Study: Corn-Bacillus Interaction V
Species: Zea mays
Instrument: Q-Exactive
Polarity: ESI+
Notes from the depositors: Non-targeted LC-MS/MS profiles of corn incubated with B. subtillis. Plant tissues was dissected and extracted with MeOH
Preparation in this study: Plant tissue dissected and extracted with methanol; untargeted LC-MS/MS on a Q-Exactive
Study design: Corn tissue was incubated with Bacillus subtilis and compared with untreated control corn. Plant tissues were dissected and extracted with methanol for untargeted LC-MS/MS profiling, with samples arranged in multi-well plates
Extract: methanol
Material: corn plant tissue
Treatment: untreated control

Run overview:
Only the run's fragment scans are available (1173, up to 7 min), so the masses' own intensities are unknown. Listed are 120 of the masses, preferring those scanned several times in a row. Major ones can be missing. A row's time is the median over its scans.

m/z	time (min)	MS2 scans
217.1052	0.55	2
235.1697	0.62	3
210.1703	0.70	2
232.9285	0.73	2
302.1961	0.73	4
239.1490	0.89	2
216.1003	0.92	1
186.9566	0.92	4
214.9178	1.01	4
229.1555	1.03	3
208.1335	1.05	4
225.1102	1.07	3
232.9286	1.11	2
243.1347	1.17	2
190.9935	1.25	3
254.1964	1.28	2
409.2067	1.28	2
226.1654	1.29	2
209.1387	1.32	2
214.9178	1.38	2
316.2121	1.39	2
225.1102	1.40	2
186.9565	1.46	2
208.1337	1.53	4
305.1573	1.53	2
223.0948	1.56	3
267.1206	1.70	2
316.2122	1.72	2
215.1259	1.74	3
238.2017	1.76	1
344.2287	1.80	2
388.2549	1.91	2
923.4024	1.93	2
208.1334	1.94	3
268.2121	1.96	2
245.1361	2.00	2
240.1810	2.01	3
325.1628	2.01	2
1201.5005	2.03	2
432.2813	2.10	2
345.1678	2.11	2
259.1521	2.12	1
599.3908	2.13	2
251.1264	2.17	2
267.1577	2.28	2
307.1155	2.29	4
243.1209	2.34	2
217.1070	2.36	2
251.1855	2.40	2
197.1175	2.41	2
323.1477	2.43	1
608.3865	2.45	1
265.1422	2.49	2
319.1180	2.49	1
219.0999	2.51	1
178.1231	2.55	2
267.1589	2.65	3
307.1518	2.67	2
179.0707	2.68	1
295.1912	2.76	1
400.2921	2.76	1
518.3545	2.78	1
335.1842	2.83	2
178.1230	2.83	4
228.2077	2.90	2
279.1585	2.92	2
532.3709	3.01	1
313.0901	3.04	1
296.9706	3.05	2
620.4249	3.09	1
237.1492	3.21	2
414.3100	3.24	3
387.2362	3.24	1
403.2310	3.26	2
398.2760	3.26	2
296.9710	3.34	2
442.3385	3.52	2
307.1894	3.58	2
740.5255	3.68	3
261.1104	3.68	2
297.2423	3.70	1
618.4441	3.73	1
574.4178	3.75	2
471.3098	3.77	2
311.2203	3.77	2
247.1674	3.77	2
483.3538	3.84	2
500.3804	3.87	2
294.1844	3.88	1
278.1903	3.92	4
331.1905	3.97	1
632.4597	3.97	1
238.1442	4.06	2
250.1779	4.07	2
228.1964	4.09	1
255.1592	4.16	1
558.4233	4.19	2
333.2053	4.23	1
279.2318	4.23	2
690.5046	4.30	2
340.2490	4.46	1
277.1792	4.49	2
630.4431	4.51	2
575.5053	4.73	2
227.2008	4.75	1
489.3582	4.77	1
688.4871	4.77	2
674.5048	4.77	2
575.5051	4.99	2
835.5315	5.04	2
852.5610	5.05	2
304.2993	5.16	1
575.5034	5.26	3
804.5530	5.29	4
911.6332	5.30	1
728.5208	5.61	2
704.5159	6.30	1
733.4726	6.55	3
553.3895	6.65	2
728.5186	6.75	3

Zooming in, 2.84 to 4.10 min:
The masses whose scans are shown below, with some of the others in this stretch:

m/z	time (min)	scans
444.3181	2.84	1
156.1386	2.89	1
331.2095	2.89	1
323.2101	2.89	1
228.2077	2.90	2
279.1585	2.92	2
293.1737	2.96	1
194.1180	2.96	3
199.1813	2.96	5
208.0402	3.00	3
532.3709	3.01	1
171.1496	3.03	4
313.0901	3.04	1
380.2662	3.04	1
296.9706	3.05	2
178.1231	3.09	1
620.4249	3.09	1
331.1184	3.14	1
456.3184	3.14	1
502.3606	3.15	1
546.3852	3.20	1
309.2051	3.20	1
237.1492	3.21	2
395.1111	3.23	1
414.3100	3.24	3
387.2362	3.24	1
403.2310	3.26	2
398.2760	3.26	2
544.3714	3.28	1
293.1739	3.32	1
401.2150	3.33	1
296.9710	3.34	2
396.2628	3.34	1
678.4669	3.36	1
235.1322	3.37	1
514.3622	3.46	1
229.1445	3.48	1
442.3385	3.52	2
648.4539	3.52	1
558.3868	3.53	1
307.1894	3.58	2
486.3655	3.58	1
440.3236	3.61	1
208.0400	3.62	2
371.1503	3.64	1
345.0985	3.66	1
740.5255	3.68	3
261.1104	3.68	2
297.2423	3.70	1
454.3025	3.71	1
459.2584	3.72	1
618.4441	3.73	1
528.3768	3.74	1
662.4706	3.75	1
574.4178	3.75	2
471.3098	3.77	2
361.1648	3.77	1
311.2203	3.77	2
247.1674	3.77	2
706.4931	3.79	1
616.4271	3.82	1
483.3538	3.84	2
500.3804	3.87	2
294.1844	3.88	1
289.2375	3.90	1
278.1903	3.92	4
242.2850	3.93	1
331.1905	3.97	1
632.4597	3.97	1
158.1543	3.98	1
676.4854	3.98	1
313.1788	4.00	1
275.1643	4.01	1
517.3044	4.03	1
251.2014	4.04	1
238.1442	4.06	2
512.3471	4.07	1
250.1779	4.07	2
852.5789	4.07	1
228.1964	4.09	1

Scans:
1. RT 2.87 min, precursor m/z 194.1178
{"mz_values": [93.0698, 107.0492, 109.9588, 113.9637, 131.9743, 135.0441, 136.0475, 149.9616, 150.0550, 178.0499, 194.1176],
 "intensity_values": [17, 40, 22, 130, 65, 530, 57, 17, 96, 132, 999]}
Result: Likely formula C11H15NO2 ([M+H]+, ion C11H16NO2+). Estimated probability 0.73.
Assigned peaks:
194.1176: precursor
150.0550: C8H8NO2+
135.0441: C8H7O2+
107.0492: C7H7O+

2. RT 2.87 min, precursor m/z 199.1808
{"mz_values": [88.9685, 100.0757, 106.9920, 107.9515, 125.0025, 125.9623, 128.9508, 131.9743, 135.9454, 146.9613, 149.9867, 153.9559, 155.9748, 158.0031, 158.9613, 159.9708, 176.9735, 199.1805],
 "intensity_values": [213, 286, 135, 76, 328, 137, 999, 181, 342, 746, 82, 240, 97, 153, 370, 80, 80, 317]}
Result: Ion formula probably C11H23N2O+. The call may need more than this one scan. Some main peaks are unassigned, so the spectrum may be mixed.

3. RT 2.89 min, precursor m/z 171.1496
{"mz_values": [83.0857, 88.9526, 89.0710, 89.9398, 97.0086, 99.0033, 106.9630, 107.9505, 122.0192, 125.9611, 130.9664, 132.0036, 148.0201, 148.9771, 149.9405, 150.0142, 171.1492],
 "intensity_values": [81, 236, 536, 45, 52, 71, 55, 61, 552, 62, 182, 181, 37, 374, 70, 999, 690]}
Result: Ion formula probably C9H19N2O+. The call may need more than this one scan. Some main peaks are unassigned, so the spectrum may be mixed.

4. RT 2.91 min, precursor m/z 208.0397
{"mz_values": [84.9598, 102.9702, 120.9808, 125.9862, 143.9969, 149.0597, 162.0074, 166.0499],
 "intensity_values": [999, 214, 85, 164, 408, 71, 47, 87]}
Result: Probably not a sample metabolite as such: calcium adduct ion, CaC7H10N3O2+. Estimated probability 0.80.

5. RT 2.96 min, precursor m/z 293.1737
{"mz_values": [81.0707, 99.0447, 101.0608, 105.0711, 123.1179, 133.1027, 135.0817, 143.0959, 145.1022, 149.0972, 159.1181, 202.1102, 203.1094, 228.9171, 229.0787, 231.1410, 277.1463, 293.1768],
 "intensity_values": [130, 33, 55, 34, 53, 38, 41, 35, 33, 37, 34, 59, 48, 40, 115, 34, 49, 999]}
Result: Ion formula probably C17H25O4+. A better scan would help confirm this.

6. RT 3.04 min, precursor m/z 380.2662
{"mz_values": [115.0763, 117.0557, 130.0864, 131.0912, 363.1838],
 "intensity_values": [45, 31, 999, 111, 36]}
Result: Ranked ion formulas (unconfirmed): C18H38NO7+, score 0.29. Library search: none.

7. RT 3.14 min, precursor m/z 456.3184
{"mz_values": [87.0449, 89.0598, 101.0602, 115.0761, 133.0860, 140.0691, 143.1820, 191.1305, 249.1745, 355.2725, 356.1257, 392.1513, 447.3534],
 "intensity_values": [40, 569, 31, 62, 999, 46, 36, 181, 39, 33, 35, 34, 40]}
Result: Ion formula probably C21H46NO9+. Estimated probability 0.65.
Assigned peaks:
191.1305: C12H17NO+•
133.0860: C6H13O3+
115.0761: C6H11O2+
89.0598: C4H9O2+
87.0449: C4H7O2+

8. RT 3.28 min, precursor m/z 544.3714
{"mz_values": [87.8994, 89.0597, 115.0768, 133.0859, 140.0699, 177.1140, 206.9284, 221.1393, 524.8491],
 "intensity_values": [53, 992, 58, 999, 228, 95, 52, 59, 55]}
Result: Ion formula probably C25H54NO11+. Estimated probability 0.82.
Assigned peaks:
221.1393: C10H21O5+
133.0859: C6H13O3+
89.0597: C4H9O2+

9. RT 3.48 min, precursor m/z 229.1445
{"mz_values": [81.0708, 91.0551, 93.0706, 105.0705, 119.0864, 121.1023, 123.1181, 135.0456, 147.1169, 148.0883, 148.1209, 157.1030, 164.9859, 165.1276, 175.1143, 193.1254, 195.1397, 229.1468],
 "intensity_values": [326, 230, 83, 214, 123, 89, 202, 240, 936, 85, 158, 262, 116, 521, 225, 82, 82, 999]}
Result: Mass differences fit CH2O2 + H2O to 165.1276. Ranked ion formulas (unconfirmed): C12H21O4+, score 0.88. The first would be C12H20O4 as [M+H]+. Assuming C12H21O4+: assigned ions: 165.1276 C11H17O+, 147.1169 C11H15+, 121.1023 C9H13+, 119.0864 C9H11+, 105.0705 C8H9+, 93.0706 C7H9+, 91.0551 C7H7+, 81.0708 C6H9+. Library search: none.

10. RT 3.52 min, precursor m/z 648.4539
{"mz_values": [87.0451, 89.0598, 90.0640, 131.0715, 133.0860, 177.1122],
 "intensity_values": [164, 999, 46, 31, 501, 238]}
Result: Likely formula C30H62O13 ([M+NH4]+, ion C30H66NO13+). Estimated probability 0.78. Class: Organooxygen compounds.
Assigned peaks:
177.1122: C8H17O4+
133.0860: C6H13O3+
89.0598: C4H9O2+
87.0451: C4H7O2+
Chance of each structure for C30H62O13 [M+NH4]+:
0.10 CC(CO)OCC(C)OCC(C)OCC(C)OCC(C)OCC(C)OCCOCCOCCOCCOCCOCCO (in silico)
0.03 CCCCCCOCCOCCOCCOCCOCCOCCOCCOCCOCCOCCOCCOCCO
0.87 not listed

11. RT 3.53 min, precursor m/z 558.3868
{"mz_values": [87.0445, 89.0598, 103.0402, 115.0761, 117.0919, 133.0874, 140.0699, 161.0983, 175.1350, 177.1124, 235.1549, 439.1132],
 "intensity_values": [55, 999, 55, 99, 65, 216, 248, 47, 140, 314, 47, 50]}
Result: Ion formula probably C26H56NO11+. The call may need more than this one scan. Estimated probability 0.61.
Assigned peaks:
235.1549: C11H23O5+
177.1124: C8H17O4+
175.1350: C12H17N+•
117.0919: C6H13O2+
115.0761: C6H11O2+
89.0598: C4H9O2+
87.0445: C4H7O2+

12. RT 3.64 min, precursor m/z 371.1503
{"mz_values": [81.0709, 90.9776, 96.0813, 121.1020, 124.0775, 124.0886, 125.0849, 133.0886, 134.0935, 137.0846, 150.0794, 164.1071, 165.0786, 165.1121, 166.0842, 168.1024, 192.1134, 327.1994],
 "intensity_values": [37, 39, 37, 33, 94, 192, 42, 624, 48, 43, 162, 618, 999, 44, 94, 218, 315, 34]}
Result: Ranked ion formulas (unconfirmed): C22H19N4O2+, score 0.13. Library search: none.

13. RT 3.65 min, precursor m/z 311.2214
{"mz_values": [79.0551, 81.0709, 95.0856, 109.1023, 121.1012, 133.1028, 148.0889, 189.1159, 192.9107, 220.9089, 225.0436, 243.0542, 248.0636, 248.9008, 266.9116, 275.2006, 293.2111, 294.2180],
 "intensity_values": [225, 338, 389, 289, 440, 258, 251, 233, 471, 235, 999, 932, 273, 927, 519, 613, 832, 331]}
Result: Ion formula C18H31O4+; adduct and structure open. Some main peaks are unassigned, so the spectrum may be mixed.

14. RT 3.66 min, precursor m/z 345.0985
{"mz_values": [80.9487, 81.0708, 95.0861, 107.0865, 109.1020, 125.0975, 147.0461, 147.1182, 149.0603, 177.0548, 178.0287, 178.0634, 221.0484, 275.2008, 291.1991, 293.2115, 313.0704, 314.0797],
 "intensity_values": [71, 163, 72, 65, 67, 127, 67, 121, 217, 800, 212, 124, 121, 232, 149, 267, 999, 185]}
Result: Mass differences fit CH4O to 313.0704. Fragments with one fitting formula: 109.1020 C8H13+, 107.0865 C8H11+, 95.0861 C7H11+, 81.0708 C6H9+. Formula: undetermined. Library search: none.

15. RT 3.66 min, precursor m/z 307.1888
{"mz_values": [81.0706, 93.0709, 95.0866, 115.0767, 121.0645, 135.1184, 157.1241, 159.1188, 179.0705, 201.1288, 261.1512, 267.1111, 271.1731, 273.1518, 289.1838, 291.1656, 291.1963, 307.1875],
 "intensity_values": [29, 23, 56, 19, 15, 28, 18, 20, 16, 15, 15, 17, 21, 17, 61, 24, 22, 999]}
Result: Fragments with one fitting formula: 95.0866 C7H11+, 93.0709 C7H9+, 81.0706 C6H9+. Formula: undetermined. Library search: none.

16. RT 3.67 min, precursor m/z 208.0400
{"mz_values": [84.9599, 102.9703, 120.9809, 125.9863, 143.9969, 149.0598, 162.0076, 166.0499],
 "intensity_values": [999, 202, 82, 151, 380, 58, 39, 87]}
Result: Probably not a sample metabolite as such: calcium adduct ion, CaC7H10N3O2+. Estimated probability 0.80.

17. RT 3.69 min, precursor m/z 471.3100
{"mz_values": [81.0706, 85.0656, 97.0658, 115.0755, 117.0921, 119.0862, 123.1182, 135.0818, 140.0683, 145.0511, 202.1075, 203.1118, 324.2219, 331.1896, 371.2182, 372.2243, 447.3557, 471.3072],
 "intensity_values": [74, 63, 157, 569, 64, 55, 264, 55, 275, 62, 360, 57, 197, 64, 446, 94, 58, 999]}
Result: Ion formula probably C24H43N2O7+. A better scan would help confirm this. Estimated probability 0.77.
Assigned peaks:
471.3072: precursor
371.2182: C18H31N2O6+
324.2219: C21H28N2O+•
202.1075: C9H16NO4+
119.0862: C9H11+
117.0921: C6H13O2+
115.0755: C6H11O2+
97.0658: C6H9O+
85.0656: C5H9O+
81.0706: C6H9+

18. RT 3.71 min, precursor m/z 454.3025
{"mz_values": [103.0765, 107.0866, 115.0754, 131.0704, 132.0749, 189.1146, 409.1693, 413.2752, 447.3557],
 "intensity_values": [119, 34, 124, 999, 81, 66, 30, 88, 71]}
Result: Ion formula probably C21H44NO9+. Estimated probability 0.66.
Assigned peaks:
413.2752: C19H41O9+
131.0704: C6H11O3+
115.0754: C6H11O2+
103.0765: C5H11O2+

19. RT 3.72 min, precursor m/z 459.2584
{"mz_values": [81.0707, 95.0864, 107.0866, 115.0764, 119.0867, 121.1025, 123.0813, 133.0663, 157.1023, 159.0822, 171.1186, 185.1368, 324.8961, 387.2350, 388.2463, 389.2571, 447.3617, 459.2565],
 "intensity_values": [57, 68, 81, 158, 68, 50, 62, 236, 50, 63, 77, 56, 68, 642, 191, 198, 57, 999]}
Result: Fragments with one fitting formula: 157.1023 C12H13+, 123.0813 C8H11O+, 119.0867 C9H11+, 115.0764 C6H11O2+, 107.0866 C8H11+, 95.0864 C7H11+, 81.0707 C6H9+. Formula: undetermined. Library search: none.

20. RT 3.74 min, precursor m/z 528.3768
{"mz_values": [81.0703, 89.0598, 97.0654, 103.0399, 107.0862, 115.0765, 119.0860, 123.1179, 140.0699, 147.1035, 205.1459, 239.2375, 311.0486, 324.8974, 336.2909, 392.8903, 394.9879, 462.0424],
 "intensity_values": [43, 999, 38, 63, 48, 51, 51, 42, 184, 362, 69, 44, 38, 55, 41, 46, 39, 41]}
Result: Fragments with one fitting formula: 119.0860 C9H11+, 115.0765 C6H11O2+, 103.0399 C4H7O3+, 89.0598 C4H9O2+. Ranked ion formulas (unconfirmed): C25H54NO10+, score 0.14. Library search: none.

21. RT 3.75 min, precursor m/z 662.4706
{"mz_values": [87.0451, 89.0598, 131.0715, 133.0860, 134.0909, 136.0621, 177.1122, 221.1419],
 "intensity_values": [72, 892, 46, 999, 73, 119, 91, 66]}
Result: Likely formula C31H64O13 ([M+NH4]+, ion C31H68NO13+). Estimated probability 0.74.
Assigned peaks:
177.1122: C8H17O4+
133.0860: C6H13O3+
131.0715: C6H11O3+
89.0598: C4H9O2+
87.0451: C4H7O2+
Chance of each structure for C31H64O13 [M+NH4]+:
0.19 CCCCCCCOCCOCCOCCOCCOCCOCCOCCOCCOCCOCCOCCOCCO
0.07 CC(CO)OCC(C)OCC(C)OCC(C)OCC(C)OCC(C)OCC(C)OCCOCCOCCOCCOCCO (in silico)
0.74 not listed

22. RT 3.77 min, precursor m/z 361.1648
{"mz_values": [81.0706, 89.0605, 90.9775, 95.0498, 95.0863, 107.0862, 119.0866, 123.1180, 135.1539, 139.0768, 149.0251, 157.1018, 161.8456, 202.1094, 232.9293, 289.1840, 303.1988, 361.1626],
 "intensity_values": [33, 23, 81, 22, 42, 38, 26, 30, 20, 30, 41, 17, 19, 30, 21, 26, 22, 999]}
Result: Likely formula C20H24O6 ([M+H]+, ion C20H25O6+).

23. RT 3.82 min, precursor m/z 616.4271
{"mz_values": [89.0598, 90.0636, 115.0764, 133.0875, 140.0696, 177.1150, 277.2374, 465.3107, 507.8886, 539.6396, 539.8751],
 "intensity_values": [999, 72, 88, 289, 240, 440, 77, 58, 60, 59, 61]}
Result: Fragments with one fitting formula: 115.0764 C6H11O2+, 89.0598 C4H9O2+. Formula: undetermined. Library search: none.

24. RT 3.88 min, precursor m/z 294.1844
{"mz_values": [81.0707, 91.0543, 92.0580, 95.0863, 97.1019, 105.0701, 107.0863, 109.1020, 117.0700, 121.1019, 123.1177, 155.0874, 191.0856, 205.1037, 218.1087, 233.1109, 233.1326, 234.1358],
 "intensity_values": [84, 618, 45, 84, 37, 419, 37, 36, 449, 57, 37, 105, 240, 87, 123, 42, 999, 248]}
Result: Ion formula probably C20H24NO+. Estimated probability 0.72.
Assigned peaks:
233.1326: C18H17+
218.1087: C17H14+•
191.0856: C15H11+
121.1019: C9H13+
117.0700: C9H9+
105.0701: C8H9+
95.0863: C7H11+
91.0543: C7H7+
81.0707: C6H9+

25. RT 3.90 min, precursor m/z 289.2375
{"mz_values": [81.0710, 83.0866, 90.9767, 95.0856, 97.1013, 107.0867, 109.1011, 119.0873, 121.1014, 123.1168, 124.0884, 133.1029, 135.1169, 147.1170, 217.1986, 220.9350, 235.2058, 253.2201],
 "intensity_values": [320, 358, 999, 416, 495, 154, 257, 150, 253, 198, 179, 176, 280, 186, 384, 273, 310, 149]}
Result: Likely formula C16H32O4 ([M+H]+, ion C16H33O4+). Estimated probability 0.99.
Assigned peaks:
235.2058: C16H27O+
147.1170: C11H15+
135.1169: C10H15+
123.1168: C9H15+
121.1014: C9H13+
109.1011: C8H13+
107.0867: C8H11+
97.1013: C7H13+
95.0856: C7H11+
83.0866: C6H11+
81.0710: C6H9+

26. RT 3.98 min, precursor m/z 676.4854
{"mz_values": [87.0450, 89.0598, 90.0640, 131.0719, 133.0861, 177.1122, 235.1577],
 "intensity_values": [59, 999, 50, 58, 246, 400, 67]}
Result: [M+NH4]+ of C32H66O13; best candidate, uncertain: CCCCCCCCOCCOCCOCCOCCOCCOCCOCCOCCOCCOCCOCCOCCO. Estimated probability 0.68. Class: Organooxygen compounds.
Assigned peaks:
177.1122: C8H17O4+
133.0861: C6H13O3+
89.0598: C4H9O2+
87.0450: C4H7O2+
Chance of each structure for C32H66O13 [M+NH4]+:
0.68 CCCCCCCCOCCOCCOCCOCCOCCOCCOCCOCCOCCOCCOCCOCCO
0.32 not listed

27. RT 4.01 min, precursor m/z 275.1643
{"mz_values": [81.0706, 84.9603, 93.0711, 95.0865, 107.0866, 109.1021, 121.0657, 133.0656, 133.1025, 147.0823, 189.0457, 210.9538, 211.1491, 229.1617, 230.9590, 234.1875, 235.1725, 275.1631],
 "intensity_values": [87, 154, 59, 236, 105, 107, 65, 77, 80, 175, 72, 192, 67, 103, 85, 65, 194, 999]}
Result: Likely formula C17H22O3 ([M+H]+, ion C17H23O3+).

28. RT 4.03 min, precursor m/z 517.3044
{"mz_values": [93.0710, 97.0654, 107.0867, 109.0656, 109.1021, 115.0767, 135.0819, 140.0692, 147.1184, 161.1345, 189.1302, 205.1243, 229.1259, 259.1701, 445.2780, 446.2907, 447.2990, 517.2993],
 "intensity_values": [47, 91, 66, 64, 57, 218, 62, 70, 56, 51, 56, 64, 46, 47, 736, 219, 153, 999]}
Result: Fragments with one fitting formula: 109.1021 C8H13+, 109.0656 C7H9O+, 107.0867 C8H11+, 97.0654 C6H9O+, 93.0710 C7H9+. Formula: undetermined. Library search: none.

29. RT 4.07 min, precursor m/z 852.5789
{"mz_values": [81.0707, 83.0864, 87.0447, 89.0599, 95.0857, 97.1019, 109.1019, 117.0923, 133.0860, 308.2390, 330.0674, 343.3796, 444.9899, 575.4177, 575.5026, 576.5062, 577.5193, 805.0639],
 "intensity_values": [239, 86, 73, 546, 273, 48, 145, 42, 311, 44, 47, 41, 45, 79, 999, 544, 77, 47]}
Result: Fragments with one fitting formula: 109.1019 C8H13+, 95.0857 C7H11+, 89.0599 C4H9O2+, 87.0447 C4H7O2+, 83.0864 C6H11+, 81.0707 C6H9+. Formula: undetermined. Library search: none.

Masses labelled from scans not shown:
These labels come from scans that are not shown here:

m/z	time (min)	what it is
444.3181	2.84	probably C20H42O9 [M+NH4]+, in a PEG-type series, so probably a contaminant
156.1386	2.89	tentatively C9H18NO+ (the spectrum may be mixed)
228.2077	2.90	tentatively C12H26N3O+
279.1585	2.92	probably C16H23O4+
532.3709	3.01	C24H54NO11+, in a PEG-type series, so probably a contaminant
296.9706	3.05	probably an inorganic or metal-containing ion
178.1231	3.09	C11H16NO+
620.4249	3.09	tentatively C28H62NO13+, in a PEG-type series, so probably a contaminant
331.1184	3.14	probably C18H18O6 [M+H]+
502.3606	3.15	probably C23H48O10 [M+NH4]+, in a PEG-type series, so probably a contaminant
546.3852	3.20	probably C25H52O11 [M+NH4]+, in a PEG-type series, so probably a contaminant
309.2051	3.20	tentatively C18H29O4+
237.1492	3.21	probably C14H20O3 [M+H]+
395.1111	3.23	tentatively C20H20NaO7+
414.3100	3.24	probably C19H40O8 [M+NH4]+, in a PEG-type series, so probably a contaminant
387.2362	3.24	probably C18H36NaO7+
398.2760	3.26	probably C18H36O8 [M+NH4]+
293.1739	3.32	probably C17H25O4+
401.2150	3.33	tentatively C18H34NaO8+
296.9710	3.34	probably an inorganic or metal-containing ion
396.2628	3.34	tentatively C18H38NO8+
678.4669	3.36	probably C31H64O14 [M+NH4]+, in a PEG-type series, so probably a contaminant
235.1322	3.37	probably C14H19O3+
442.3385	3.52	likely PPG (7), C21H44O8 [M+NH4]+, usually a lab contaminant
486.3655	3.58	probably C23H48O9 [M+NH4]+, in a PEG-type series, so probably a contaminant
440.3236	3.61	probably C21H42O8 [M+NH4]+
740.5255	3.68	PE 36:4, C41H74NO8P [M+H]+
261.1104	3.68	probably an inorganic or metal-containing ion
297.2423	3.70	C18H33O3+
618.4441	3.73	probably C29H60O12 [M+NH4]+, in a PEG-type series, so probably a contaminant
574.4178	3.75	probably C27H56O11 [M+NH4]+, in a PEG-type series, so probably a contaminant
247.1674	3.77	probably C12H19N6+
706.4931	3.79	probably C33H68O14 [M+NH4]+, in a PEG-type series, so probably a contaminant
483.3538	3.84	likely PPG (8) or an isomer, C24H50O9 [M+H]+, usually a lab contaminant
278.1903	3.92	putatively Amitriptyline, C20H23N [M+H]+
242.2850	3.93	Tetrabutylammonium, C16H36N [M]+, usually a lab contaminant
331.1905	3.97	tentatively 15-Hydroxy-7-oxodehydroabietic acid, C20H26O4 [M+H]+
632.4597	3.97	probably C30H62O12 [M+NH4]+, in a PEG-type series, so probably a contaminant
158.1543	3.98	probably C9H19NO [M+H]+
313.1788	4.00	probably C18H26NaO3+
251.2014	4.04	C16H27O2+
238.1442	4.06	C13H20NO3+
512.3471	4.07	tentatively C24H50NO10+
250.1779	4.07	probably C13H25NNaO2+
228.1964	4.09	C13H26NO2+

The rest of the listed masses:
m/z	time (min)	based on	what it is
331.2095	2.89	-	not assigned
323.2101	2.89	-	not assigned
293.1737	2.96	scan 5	tentatively C17H25O4+
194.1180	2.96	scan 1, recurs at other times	probably C11H15NO2 [M+H]+ (perhaps background, or a peak's tail)
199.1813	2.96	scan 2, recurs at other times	tentatively C11H23N2O+ (the spectrum may be mixed) (perhaps background, or a peak's tail)
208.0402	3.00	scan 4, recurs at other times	probably a calcium adduct ion (perhaps background, or a peak's tail)
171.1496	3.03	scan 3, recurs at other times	tentatively C9H19N2O+ (the spectrum may be mixed) (perhaps background, or a peak's tail)
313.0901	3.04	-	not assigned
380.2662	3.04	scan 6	not assigned
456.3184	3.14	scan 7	tentatively C21H46NO9+
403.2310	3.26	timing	probably [M+Na]+ of the molecule that gives 398.2760 (C18H36O8)
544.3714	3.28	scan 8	tentatively C25H54NO11+
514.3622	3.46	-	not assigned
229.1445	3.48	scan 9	not assigned
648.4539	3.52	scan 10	probably C30H62O13 [M+NH4]+
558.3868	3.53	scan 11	tentatively C26H56NO11+
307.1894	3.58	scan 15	not assigned
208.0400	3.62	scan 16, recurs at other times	probably a calcium adduct ion (perhaps background, or a peak's tail)
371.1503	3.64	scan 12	not assigned
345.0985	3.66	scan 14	not assigned
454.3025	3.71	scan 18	tentatively C21H44NO9+
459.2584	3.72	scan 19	not assigned
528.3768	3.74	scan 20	not assigned
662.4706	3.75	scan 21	probably C31H64O13 [M+NH4]+, in a PEG-type series, so probably a contaminant
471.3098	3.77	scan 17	tentatively C24H43N2O7+
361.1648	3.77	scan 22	probably C20H24O6 [M+H]+
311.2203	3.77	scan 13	probably C18H31O4+ (the spectrum may be mixed)
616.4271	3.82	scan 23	not assigned
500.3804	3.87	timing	probably [M+NH4]+ of the molecule that gives 483.3538 (likely PPG (8) or an isomer), usually a lab contaminant
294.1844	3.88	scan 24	tentatively C20H24NO+
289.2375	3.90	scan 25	probably C16H32O4 [M+H]+
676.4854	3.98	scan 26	tentatively CCCCCCCCOCCOCCOCCOCCOCCOCCOCCOCCOCCOCCOCCOCCO, C32H66O13 [M+NH4]+, usually a lab contaminant
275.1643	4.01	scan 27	probably C17H22O3 [M+H]+
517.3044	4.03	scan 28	not assigned
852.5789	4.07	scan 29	not assigned

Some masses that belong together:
- At 3.26 min, 2 masses probably come from one molecule, C18H36O8: 398.2760 [M+NH4]+ and 403.2310 [M+Na]+.
- At 3.84 min, 2 masses probably come from one molecule, likely PPG (8) or an isomer (C24H50O9), usually a lab contaminant: 483.3538 [M+H]+ and 500.3804 [M+NH4]+.